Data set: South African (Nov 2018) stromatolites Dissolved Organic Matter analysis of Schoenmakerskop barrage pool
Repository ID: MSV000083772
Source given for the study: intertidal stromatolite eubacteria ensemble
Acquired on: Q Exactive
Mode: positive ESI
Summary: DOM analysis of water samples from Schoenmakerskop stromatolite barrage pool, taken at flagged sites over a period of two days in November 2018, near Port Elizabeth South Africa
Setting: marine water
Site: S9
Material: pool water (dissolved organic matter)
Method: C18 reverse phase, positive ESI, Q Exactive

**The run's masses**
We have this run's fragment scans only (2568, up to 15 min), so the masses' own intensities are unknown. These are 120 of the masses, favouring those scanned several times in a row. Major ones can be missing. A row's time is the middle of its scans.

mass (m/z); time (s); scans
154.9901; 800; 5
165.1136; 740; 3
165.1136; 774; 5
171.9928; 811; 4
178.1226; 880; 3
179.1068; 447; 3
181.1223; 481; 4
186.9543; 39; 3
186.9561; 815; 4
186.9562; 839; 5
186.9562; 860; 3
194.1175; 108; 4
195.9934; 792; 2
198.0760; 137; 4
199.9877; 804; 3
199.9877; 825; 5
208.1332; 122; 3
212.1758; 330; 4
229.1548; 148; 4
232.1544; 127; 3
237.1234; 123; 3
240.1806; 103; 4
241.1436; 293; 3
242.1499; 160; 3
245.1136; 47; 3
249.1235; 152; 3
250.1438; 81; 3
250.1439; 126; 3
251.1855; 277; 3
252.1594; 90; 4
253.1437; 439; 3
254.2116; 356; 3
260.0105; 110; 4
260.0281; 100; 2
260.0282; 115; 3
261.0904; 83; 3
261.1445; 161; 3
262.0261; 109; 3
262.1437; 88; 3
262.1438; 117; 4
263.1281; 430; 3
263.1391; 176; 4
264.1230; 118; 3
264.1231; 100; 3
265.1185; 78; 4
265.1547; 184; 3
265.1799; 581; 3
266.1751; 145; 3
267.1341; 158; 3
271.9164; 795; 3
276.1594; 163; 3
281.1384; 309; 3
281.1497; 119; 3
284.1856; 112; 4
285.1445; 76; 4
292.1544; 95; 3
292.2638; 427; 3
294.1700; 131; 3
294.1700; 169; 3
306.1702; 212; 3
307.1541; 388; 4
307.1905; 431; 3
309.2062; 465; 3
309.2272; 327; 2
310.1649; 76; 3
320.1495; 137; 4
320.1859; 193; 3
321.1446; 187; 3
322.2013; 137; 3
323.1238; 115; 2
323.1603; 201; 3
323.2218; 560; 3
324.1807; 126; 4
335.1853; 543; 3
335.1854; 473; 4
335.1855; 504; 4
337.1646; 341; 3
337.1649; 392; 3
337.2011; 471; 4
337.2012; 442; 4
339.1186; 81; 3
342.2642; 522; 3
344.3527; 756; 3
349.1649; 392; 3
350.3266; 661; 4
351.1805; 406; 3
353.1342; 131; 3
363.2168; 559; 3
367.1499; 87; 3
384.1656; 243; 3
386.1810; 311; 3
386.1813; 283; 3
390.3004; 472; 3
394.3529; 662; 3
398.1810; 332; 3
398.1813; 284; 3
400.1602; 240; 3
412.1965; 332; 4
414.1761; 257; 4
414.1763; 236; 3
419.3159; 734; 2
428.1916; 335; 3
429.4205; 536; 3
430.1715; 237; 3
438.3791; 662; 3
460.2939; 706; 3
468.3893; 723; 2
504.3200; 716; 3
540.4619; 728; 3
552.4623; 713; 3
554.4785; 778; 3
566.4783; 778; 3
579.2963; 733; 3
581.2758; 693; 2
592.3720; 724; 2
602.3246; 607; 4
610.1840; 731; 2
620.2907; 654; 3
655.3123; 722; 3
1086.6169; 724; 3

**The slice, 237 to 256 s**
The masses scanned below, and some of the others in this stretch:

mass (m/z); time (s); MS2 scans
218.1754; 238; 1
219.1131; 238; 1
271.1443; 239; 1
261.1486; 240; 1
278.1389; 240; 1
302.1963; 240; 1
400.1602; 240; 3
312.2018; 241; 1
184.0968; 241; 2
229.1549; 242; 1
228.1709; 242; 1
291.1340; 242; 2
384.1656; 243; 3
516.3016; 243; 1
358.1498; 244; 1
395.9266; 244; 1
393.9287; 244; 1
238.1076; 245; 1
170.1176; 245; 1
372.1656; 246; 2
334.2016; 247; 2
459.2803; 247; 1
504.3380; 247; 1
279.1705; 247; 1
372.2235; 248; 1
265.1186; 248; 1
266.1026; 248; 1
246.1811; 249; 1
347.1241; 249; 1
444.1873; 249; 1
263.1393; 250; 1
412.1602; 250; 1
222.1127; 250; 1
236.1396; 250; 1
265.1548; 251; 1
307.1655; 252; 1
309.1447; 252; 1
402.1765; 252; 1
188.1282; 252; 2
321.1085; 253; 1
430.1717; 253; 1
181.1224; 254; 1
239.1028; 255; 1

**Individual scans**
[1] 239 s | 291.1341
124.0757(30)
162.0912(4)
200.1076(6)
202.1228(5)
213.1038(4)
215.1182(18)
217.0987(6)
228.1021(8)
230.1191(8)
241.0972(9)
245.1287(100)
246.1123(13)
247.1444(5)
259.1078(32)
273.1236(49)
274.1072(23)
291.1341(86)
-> Ion formula C15H19N2O4+; adduct and structure open.
Assigned peaks: 124.0757: C7H10NO+ | 162.0912: C10H12NO+ | 200.1076: C13H14NO+ loss of C2H5NO3 | 202.1228: C13H16NO+ loss of C2H3NO3 | 215.1182: C13H15N2O+ loss of C2H4O3 | 228.1021: C14H14NO2+ loss of CH5NO2 | 241.0972: C14H13N2O2+ | 245.1287: C14H17N2O2+ loss of CH2O2 | 246.1123: C14H16NO3+ loss of CH3NO | 247.1444: C14H19N2O2+ loss of CO2 | 259.1078: C14H15N2O3+ loss of CH4O | 273.1236: C15H17N2O3+ loss of H2O | 274.1072: C15H16NO4+ loss of NH3 | 291.1341: precursor

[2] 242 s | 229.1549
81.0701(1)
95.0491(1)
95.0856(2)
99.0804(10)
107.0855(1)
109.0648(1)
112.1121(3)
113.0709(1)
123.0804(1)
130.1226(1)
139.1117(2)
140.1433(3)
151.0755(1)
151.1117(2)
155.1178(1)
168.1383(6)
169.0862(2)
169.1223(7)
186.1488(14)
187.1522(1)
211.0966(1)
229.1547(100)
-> Ion C11H21N2O3+, likely [M+H]+ of C11H20N2O3; structure open.
Assigned peaks: 81.0701: C6H9+ | 95.0491: C6H7O+ | 95.0856: C7H11+ | 99.0804: C6H11O+ | 107.0855: C8H11+ | 109.0648: C7H9O+ | 112.1121: C7H14N+ | 113.0709: C5H9N2O+ | 123.0804: C8H11O+ | 130.1226: C7H16NO+ loss of C4H5NO2 | 139.1117: C9H15O+ loss of C2H6N2O2 | 140.1433: C9H18N+ loss of C2H3NO3 | 151.0755: C9H11O2+ | 151.1117: C10H15O+ loss of CH6N2O2 | 155.1178: C8H15N2O+ loss of C3H6O2 | 168.1383: C10H18NO+ loss of CH3NO2 | 169.0862: C9H13O3+ loss of C2H8N2 | 169.1223: C10H17O2+ loss of CH4N2O | 186.1488: C10H20NO2+ loss of HNCO | 229.1547: precursor

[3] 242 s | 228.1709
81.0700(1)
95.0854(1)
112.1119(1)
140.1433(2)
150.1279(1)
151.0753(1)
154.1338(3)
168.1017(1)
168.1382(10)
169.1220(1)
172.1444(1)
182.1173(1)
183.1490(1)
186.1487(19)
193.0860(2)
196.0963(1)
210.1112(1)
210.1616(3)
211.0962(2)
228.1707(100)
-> Best ion formula, uncertain: C11H22N3O2+.
Assigned peaks: 81.0700: C6H9+ | 95.0854: C7H11+ | 112.1119: C7H14N+ | 140.1433: C9H18N+ loss of C2H4N2O2 | 150.1279: C10H16N+ loss of CH6N2O2 | 154.1338: C8H16N3+ loss of C3H6O2 | 168.1017: C9H14NO2+ loss of C2H8N2 | 168.1382: C10H18NO+ loss of CH4N2O | 169.1220: C10H17O2+ loss of CH5N3 | 172.1444: C8H18N3O+ loss of C3H4O | 182.1173: C10H16NO2+ loss of CH6N2 | 183.1490: C10H19N2O+ loss of CH3NO | 186.1487: C10H20NO2+ loss of CH2N2 | 228.1707: precursor

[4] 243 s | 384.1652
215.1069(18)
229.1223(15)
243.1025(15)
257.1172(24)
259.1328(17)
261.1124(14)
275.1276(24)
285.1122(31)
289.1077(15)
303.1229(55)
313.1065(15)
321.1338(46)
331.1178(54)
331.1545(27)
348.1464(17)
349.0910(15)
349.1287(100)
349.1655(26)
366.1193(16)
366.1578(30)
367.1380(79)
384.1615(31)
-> Ion formula C18H26NO8+; adduct and structure open.
Assigned peaks: 215.1069: C14H15O2+ | 229.1223: C15H17O2+ | 257.1172: C16H17O3+ | 259.1328: C16H19O3+ | 261.1124: C15H17O4+ | 275.1276: C16H19O4+ | 285.1122: C17H17O4+ | 289.1077: C16H17O5+ | 303.1229: C17H19O5+ | 313.1065: C18H17O5+ | 321.1338: C17H21O6+ loss of CH5NO2 | 331.1178: C18H19O6+ loss of 2 H2O + NH3 | 349.1287: C18H21O7+ loss of H2O + NH3 | 367.1380: C18H23O8+ loss of NH3 | 384.1615: precursor

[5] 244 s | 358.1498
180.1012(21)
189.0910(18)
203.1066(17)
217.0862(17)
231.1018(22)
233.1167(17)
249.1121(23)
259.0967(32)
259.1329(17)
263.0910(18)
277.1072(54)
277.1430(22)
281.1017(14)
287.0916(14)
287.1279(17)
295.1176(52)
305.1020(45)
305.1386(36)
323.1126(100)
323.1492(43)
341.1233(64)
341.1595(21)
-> Ion formula C16H24NO8+; adduct and structure open.
Assigned peaks: 180.1012: C10H14NO2+ | 189.0910: C12H13O2+ | 203.1066: C13H15O2+ | 217.0862: C13H13O3+ | 231.1018: C14H15O3+ | 233.1167: C14H17O3+ | 249.1121: C14H17O4+ | 259.0967: C15H15O4+ | 263.0910: C14H15O5+ | 277.1072: C15H17O5+ | 281.1017: C14H17O6+ loss of C2H7NO2 | 287.0916: C16H15O5+ | 295.1176: C15H19O6+ loss of CH5NO2 | 305.1020: C16H17O6+ loss of 2 H2O + NH3 | 323.1126: C16H19O7+ loss of H2O + NH3 | 341.1233: C16H21O8+ loss of NH3

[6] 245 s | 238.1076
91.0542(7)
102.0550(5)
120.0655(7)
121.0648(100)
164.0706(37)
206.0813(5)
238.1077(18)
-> Ion C12H16NO4+, likely [M+H]+ of C12H15NO4; structure open.
Assigned peaks: 91.0542: C7H7+ | 102.0550: C4H8NO2+ | 120.0655: C4H10NO3+ | 121.0648: C8H9O+ | 164.0706: C9H10NO2+ loss of C3H6O2 | 206.0813: C11H12NO3+ loss of CH4O | 238.1077: precursor
Chance of each structure for C12H15NO4 [M+H]+: CC(C(=O)O)C(=O)NCCc1ccc(O)cc1: 0.13 | 4-[2-(4-hydroxyphenyl)ethylamino]-4-oxobutanoic acid, O=C(O)CCC(=O)NCCc1ccc(O)cc1: 0.03 | not listed: 0.84

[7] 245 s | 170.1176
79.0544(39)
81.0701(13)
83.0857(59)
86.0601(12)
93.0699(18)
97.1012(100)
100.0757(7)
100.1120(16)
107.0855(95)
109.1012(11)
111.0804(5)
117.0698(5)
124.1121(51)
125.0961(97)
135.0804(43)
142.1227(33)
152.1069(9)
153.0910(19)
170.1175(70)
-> Ion formula C9H16NO2+; adduct and structure open.
Assigned peaks: 79.0544: C6H7+ loss of C3H9NO2 | 81.0701: C6H9+ loss of C3H7NO2 | 83.0857: C6H11+ loss of C3H5NO2 | 86.0601: C4H8NO+ loss of C5H8O | 93.0699: C7H9+ loss of C2H7NO2 | 97.1012: C7H13+ loss of C2H3NO2 | 100.0757: C5H10NO+ loss of C4H6O | 100.1120: C6H14N+ loss of C3H2O2 | 107.0855: C8H11+ loss of CH5NO2 | 109.1012: C8H13+ loss of CH3NO2 | 111.0804: C7H11O+ loss of C2H5NO | 117.0698: C9H9+ loss of 2 H2O + NH3 | 124.1121: C8H14N+ loss of CH2O2 | 125.0961: C8H13O+ loss of CH3NO | 135.0804: C9H11O+ loss of H2O + NH3 | 142.1227: C8H16NO+ loss of CO | 152.1069: C9H14NO+ loss of H2O | 153.0910: C9H13O2+ loss of NH3 | 170.1175: precursor

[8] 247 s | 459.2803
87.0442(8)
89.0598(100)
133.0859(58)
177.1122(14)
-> Ion formula C20H43O11+; adduct and structure open. Possibly formed in the source.
Assigned peaks: 87.0442: C4H7O2+ | 89.0598: C4H9O2+ | 133.0859: C6H13O3+ | 177.1122: C8H17O4+

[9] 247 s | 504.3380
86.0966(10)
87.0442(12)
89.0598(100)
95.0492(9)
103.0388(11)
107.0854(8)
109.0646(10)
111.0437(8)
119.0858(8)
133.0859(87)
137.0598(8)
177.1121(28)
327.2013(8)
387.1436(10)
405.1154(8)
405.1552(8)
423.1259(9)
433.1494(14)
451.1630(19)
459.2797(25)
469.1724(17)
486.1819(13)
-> Ion C22H50NO11+, likely [M+NH4]+ of C22H46O11; structure open.
Assigned peaks: 87.0442: C4H7O2+ | 89.0598: C4H9O2+ | 95.0492: C6H7O+ | 103.0388: C4H7O3+ | 107.0854: C8H11+ | 109.0646: C7H9O+ | 111.0437: C6H7O2+ | 119.0858: C9H11+ | 133.0859: C6H13O3+ | 137.0598: C8H9O2+ | 177.1121: C8H17O4+ | 327.2013: C14H31O8+ | 459.2797: C20H43O11+ loss of C2H7N

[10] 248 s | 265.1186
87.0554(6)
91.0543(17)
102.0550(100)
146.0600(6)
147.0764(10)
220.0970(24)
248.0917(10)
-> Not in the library, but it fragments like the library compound (NC(CC(=O)NC(=O)Cc1ccccc1)C(=O)O) offset by +14.0157 = +CH2. Formula C13H16N2O4, [M+H]+. The formula is firmer than the structure.
Assigned peaks: 87.0554: C3H7N2O+ | 91.0543: C7H7+ | 102.0550: C4H8NO2+ | 146.0600: C9H8NO+ | 147.0764: C5H11N2O3+ | 220.0970: C12H14NO3+ loss of CH3NO | 248.0917: C13H14NO4+ loss of NH3

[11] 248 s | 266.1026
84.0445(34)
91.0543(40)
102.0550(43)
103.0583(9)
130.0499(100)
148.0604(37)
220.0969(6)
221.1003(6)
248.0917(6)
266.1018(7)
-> [M+H]+ of N-Phenylacetylglutamic acid (C13H15NO5); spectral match. O=C(O)CCC(NC(=O)Cc1ccccc1)C(=O)O.
Assigned peaks: 84.0445: C4H6NO+ | 91.0543: C7H7+ benzyl/tropylium | 102.0550: C4H8NO2+ | 130.0499: C5H8NO3+ | 148.0604: C5H10NO4+ | 220.0969: C12H14NO3+ loss of CH2O2 | 266.1018: precursor

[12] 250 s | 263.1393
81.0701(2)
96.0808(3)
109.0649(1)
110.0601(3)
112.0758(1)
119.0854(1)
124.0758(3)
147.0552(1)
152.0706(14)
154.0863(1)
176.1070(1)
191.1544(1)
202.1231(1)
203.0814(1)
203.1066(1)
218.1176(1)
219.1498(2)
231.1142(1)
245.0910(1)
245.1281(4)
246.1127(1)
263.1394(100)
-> Ion formula C14H19N2O3+; adduct and structure open. This ion alone may not settle the call.
Assigned peaks: 81.0701: C6H9+ | 96.0808: C6H10N+ | 109.0649: C7H9O+ | 110.0601: C6H8NO+ | 112.0758: C6H10NO+ | 119.0854: C9H11+ | 124.0758: C7H10NO+ | 147.0552: C8H7N2O+ | 152.0706: C8H10NO2+ | 154.0863: C8H12NO2+ | 176.1070: C11H14NO+ loss of C3H5NO2 | 191.1544: C12H19N2+ loss of C2O3 | 202.1231: C13H16NO+ loss of CH3NO2 | 203.0814: C11H11N2O2+ loss of C3H8O | 203.1066: C13H15O2+ loss of CH4N2O | 218.1176: C13H16NO2+ loss of CH3NO | 219.1498: C13H19N2O+ loss of CO2 | 245.1281: C14H17N2O2+ loss of H2O | 246.1127: C14H16NO3+ loss of NH3 | 263.1394: precursor

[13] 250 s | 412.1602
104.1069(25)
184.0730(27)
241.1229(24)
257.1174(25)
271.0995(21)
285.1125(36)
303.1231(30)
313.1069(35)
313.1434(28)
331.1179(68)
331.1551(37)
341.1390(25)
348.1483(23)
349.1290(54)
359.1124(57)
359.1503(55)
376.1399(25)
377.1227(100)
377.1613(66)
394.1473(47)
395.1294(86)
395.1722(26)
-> Ion formula C19H26NO9+; adduct and structure open.
Assigned peaks: 241.1229: C16H17O2+ | 257.1174: C16H17O3+ | 285.1125: C17H17O4+ | 303.1231: C17H19O5+ | 313.1069: C18H17O5+ | 331.1179: C18H19O6+ | 349.1290: C18H21O7+ loss of CH5NO2 | 359.1124: C19H19O7+ loss of 2 H2O + NH3 | 376.1399: C19H22NO7+ loss of 2 H2O | 377.1227: C19H21O8+ loss of H2O + NH3

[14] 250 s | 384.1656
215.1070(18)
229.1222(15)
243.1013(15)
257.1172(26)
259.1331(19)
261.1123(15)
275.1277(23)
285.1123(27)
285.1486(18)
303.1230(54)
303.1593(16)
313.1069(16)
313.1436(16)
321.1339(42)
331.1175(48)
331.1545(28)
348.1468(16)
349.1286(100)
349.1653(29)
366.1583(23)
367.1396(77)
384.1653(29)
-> Ion formula C18H26NO8+; adduct and structure open.
Assigned peaks: 215.1070: C14H15O2+ | 229.1222: C15H17O2+ | 243.1013: C15H15O3+ | 257.1172: C16H17O3+ | 259.1331: C16H19O3+ | 261.1123: C15H17O4+ | 275.1277: C16H19O4+ | 285.1123: C17H17O4+ | 303.1230: C17H19O5+ | 313.1069: C18H17O5+ | 321.1339: C17H21O6+ loss of CH5NO2 | 331.1175: C18H19O6+ loss of 2 H2O + NH3 | 349.1286: C18H21O7+ loss of H2O + NH3 | 367.1396: C18H23O8+ loss of NH3 | 384.1653: precursor

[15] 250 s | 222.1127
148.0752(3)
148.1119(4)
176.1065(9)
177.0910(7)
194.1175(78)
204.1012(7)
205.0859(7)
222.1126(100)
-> Ion formula C12H16NO3+; adduct and structure open.
Assigned peaks: 148.0752: C9H10NO+ loss of C3H6O2 | 148.1119: C10H14N+ loss of C2H2O3 | 176.1065: C11H14NO+ loss of CH2O2 | 177.0910: C11H13O2+ loss of CH3NO | 194.1175: C11H16NO2+ loss of CO | 204.1012: C12H14NO2+ loss of H2O | 205.0859: C12H13O3+ loss of NH3 | 222.1126: precursor

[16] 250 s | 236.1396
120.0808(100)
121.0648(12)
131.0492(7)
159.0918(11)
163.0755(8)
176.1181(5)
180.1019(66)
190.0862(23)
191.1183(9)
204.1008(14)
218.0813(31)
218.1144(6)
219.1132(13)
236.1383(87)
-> Ion C12H18N3O2+, likely [M+H]+ of C12H17N3O2; structure open. Class: Carboxylic acids and derivatives.
Assigned peaks: 120.0808: C8H10N+ | 121.0648: C8H9O+ | 131.0492: C9H7O+ | 159.0918: C10H11N2+ loss of C2H7NO2 | 163.0755: C10H11O2+ loss of C2H7N3 | 176.1181: C10H14N3+ loss of C2H4O2 | 180.1019: C10H14NO2+ loss of C2H4N2 | 190.0862: C11H12NO2+ loss of CH6N2 | 191.1183: C11H15N2O+ loss of CH3NO | 219.1132: C12H15N2O2+ loss of NH3 | 236.1383: precursor

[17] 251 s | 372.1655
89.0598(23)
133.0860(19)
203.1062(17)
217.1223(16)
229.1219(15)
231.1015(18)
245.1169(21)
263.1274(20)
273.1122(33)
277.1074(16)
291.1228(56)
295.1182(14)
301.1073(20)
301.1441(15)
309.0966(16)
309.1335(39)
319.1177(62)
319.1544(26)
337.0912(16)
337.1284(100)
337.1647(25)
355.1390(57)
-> Ion C17H26NO8+, likely [M+NH4]+ of C17H22O8; structure open.
Assigned peaks: 89.0598: C4H9O2+ | 133.0860: C6H13O3+ | 203.1062: C13H15O2+ | 217.1223: C14H17O2+ | 229.1219: C15H17O2+ | 231.1015: C14H15O3+ | 245.1169: C15H17O3+ | 263.1274: C15H19O4+ | 273.1122: C16H17O4+ | 277.1074: C15H17O5+ | 291.1228: C16H19O5+ | 295.1182: C15H19O6+ loss of C2H7NO2 | 301.1073: C17H17O5+ | 309.0966: C15H17O7+ | 309.1335: C16H21O6+ loss of CH5NO2 | 319.1177: C17H19O6+ loss of 2 H2O + NH3 | 337.1284: C17H21O7+ loss of H2O + NH3 | 355.1390: C17H23O8+ loss of NH3

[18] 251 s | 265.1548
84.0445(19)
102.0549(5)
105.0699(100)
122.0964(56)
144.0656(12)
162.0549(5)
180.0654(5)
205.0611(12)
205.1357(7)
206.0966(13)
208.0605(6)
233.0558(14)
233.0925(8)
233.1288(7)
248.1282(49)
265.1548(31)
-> Ion formula C14H21N2O3+; adduct and structure open.
Assigned peaks: 84.0445: C4H6NO+ | 102.0549: C4H8NO2+ | 105.0699: C8H9+ | 122.0964: C8H12N+ | 144.0656: C6H10NO3+ | 162.0549: C9H8NO2+ | 180.0654: C9H10NO3+ loss of C5H11N | 233.1288: C13H17N2O2+ loss of CH4O | 248.1282: C14H18NO3+ loss of NH3 | 265.1548: precursor

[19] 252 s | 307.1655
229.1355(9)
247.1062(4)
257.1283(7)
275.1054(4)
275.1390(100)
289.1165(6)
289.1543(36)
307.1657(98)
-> Ion C16H23N2O4+, likely [M+H]+ of C16H22N2O4; structure open.
Assigned peaks: 257.1283: C15H17N2O2+ | 275.1390: C15H19N2O3+ loss of CH4O | 289.1543: C16H21N2O3+ loss of H2O | 307.1657: precursor

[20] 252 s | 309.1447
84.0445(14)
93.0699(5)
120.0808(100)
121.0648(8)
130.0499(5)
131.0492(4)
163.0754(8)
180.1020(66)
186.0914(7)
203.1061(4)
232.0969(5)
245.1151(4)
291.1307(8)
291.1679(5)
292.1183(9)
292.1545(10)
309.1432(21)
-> Ion C15H21N2O5+, likely [M+H]+ of C15H20N2O5; structure open.
Assigned peaks: 84.0445: C4H6NO+ | 93.0699: C7H9+ | 120.0808: C8H10N+ | 121.0648: C8H9O+ | 130.0499: C5H8NO3+ | 131.0492: C9H7O+ | 163.0754: C10H11O2+ | 180.1020: C10H14NO2+ | 186.0914: C12H12NO+ | 203.1061: C13H15O2+ | 232.0969: C13H14NO3+ loss of C2H7NO2 | 292.1183: C15H18NO5+ loss of NH3 | 309.1432: precursor
Chance of each structure for C15H20N2O5 [M+H]+: COC(=O)C(Cc1ccccc1)NC(=O)CCC(N)C(=O)O (in silico): 0.23 | not listed: 0.77

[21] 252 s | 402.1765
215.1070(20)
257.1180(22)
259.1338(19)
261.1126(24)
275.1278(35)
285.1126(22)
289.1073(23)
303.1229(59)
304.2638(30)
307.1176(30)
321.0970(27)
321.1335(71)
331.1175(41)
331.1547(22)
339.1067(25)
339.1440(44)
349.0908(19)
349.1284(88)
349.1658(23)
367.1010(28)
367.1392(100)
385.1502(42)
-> Ion C18H28NO9+, likely [M+NH4]+ of C18H24O9; structure open.
Assigned peaks: 215.1070: C14H15O2+ | 257.1180: C16H17O3+ | 261.1126: C15H17O4+ | 275.1278: C16H19O4+ | 285.1126: C17H17O4+ | 289.1073: C16H17O5+ | 303.1229: C17H19O5+ | 307.1176: C16H19O6+ | 321.0970: C16H17O7+ | 321.1335: C17H21O6+ | 331.1175: C18H19O6+ | 339.1067: C16H19O8+ | 339.1440: C17H23O7+ loss of CH5NO2 | 349.1284: C18H21O7+ loss of 2 H2O + NH3 | 367.1392: C18H23O8+ loss of H2O + NH3 | 385.1502: C18H25O9+ loss of NH3

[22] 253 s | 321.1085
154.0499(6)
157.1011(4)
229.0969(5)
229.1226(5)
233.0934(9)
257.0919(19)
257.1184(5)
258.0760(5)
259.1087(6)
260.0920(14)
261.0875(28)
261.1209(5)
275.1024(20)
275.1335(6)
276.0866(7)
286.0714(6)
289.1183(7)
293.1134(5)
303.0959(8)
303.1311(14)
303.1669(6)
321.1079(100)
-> Ion formula C15H17N2O6+; adduct and structure open.
Assigned peaks: 154.0499: C7H8NO3+ | 157.1011: C12H13+ | 229.0969: C13H13N2O2+ loss of C2H4O4 | 257.0919: C14H13N2O3+ loss of CH2O2 + H2O | 258.0760: C14H12NO4+ loss of CH5NO2 | 260.0920: C14H14NO4+ loss of CH3NO2 | 261.0875: C13H13N2O4+ loss of C2H4O2 | 275.1024: C14H15N2O4+ loss of CH2O2 | 276.0866: C14H14NO5+ loss of CH3NO | 286.0714: C15H12NO5+ loss of H2O + NH3 | 293.1134: C14H17N2O5+ loss of CO | 321.1079: precursor

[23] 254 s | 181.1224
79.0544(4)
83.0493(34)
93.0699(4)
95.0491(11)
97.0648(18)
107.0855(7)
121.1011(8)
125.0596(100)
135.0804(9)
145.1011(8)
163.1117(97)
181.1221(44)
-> Ion C11H17O2+, likely [M+H]+ of C11H16O2; structure open.
Assigned peaks: 79.0544: C6H7+ | 83.0493: C5H7O+ loss of C6H10O | 93.0699: C7H9+ loss of C4H8O2 | 95.0491: C6H7O+ loss of C5H10O | 97.0648: C6H9O+ loss of C5H8O | 107.0855: C8H11+ loss of C3H6O2 | 121.1011: C9H13+ loss of C2H4O2 | 125.0596: C7H9O2+ loss of C4H8 | 135.0804: C9H11O+ loss of C2H6O | 145.1011: C11H13+ loss of 2 H2O | 163.1117: C11H15O+ loss of H2O | 181.1221: precursor
Chance of each structure for C11H16O2 [M+H]+: 3-methyl-1-(7-oxabicyclo[2.2.1]heptan-2-yl)but-2-en-1-one, CC(C)=CC(=O)C1CC2CCC1O2: 0.10 | 2,2-dimethyl-5,6,7,8-tetrahydro-3H-chromen-4-one, CC1(C)CC(=O)C2=C(CCCC2)O1: 0.06 | CC(C)=CC(=O)CC1CCCC1=O (in silico): 0.03 | not listed: 0.81

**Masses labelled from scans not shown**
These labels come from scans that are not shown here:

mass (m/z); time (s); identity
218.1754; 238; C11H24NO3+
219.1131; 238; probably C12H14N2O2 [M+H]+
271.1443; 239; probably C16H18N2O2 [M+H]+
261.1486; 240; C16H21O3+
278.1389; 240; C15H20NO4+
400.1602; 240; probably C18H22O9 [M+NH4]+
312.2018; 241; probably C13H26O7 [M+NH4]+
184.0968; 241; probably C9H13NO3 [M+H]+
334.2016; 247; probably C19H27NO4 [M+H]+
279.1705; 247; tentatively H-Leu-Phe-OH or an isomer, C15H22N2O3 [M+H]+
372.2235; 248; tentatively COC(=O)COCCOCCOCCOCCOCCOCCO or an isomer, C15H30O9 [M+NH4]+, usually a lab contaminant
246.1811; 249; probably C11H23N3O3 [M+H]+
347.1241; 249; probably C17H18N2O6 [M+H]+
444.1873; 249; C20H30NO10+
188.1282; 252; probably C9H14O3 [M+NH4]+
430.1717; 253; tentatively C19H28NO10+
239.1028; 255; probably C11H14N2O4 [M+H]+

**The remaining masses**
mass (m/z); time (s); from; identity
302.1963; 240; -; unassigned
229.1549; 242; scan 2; probably C11H20N2O3 [M+H]+
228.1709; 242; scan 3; tentatively C11H22N3O2+
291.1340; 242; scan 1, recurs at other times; C15H19N2O4+ (perhaps background, or a peak's tail)
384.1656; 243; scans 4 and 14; C18H26NO8+
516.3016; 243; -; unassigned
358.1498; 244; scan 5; C16H24NO8+
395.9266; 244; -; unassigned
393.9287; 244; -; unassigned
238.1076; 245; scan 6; probably C12H15NO4 [M+H]+
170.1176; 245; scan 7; C9H16NO2+
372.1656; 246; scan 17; probably C17H22O8 [M+NH4]+
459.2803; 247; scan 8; C20H43O11+, in a PEG-type series, so probably a contaminant
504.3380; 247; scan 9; probably C22H46O11 [M+NH4]+, in a PEG-type series, so probably a contaminant
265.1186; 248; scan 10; probably C13H16N2O4 [M+H]+
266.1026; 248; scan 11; putatively N-Phenylacetylglutamic acid, C13H15NO5 [M+H]+
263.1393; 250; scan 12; probably C14H19N2O3+
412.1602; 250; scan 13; C19H26NO9+
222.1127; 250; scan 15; C12H16NO3+
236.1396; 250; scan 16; probably C12H17N3O2 [M+H]+
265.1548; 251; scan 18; C14H21N2O3+
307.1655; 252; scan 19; probably C16H22N2O4 [M+H]+
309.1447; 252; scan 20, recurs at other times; probably C15H20N2O5 [M+H]+ (perhaps background, or a peak's tail)
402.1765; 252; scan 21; probably C18H24O9 [M+NH4]+
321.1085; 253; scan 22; C15H17N2O6+
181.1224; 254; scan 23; probably C11H16O2 [M+H]+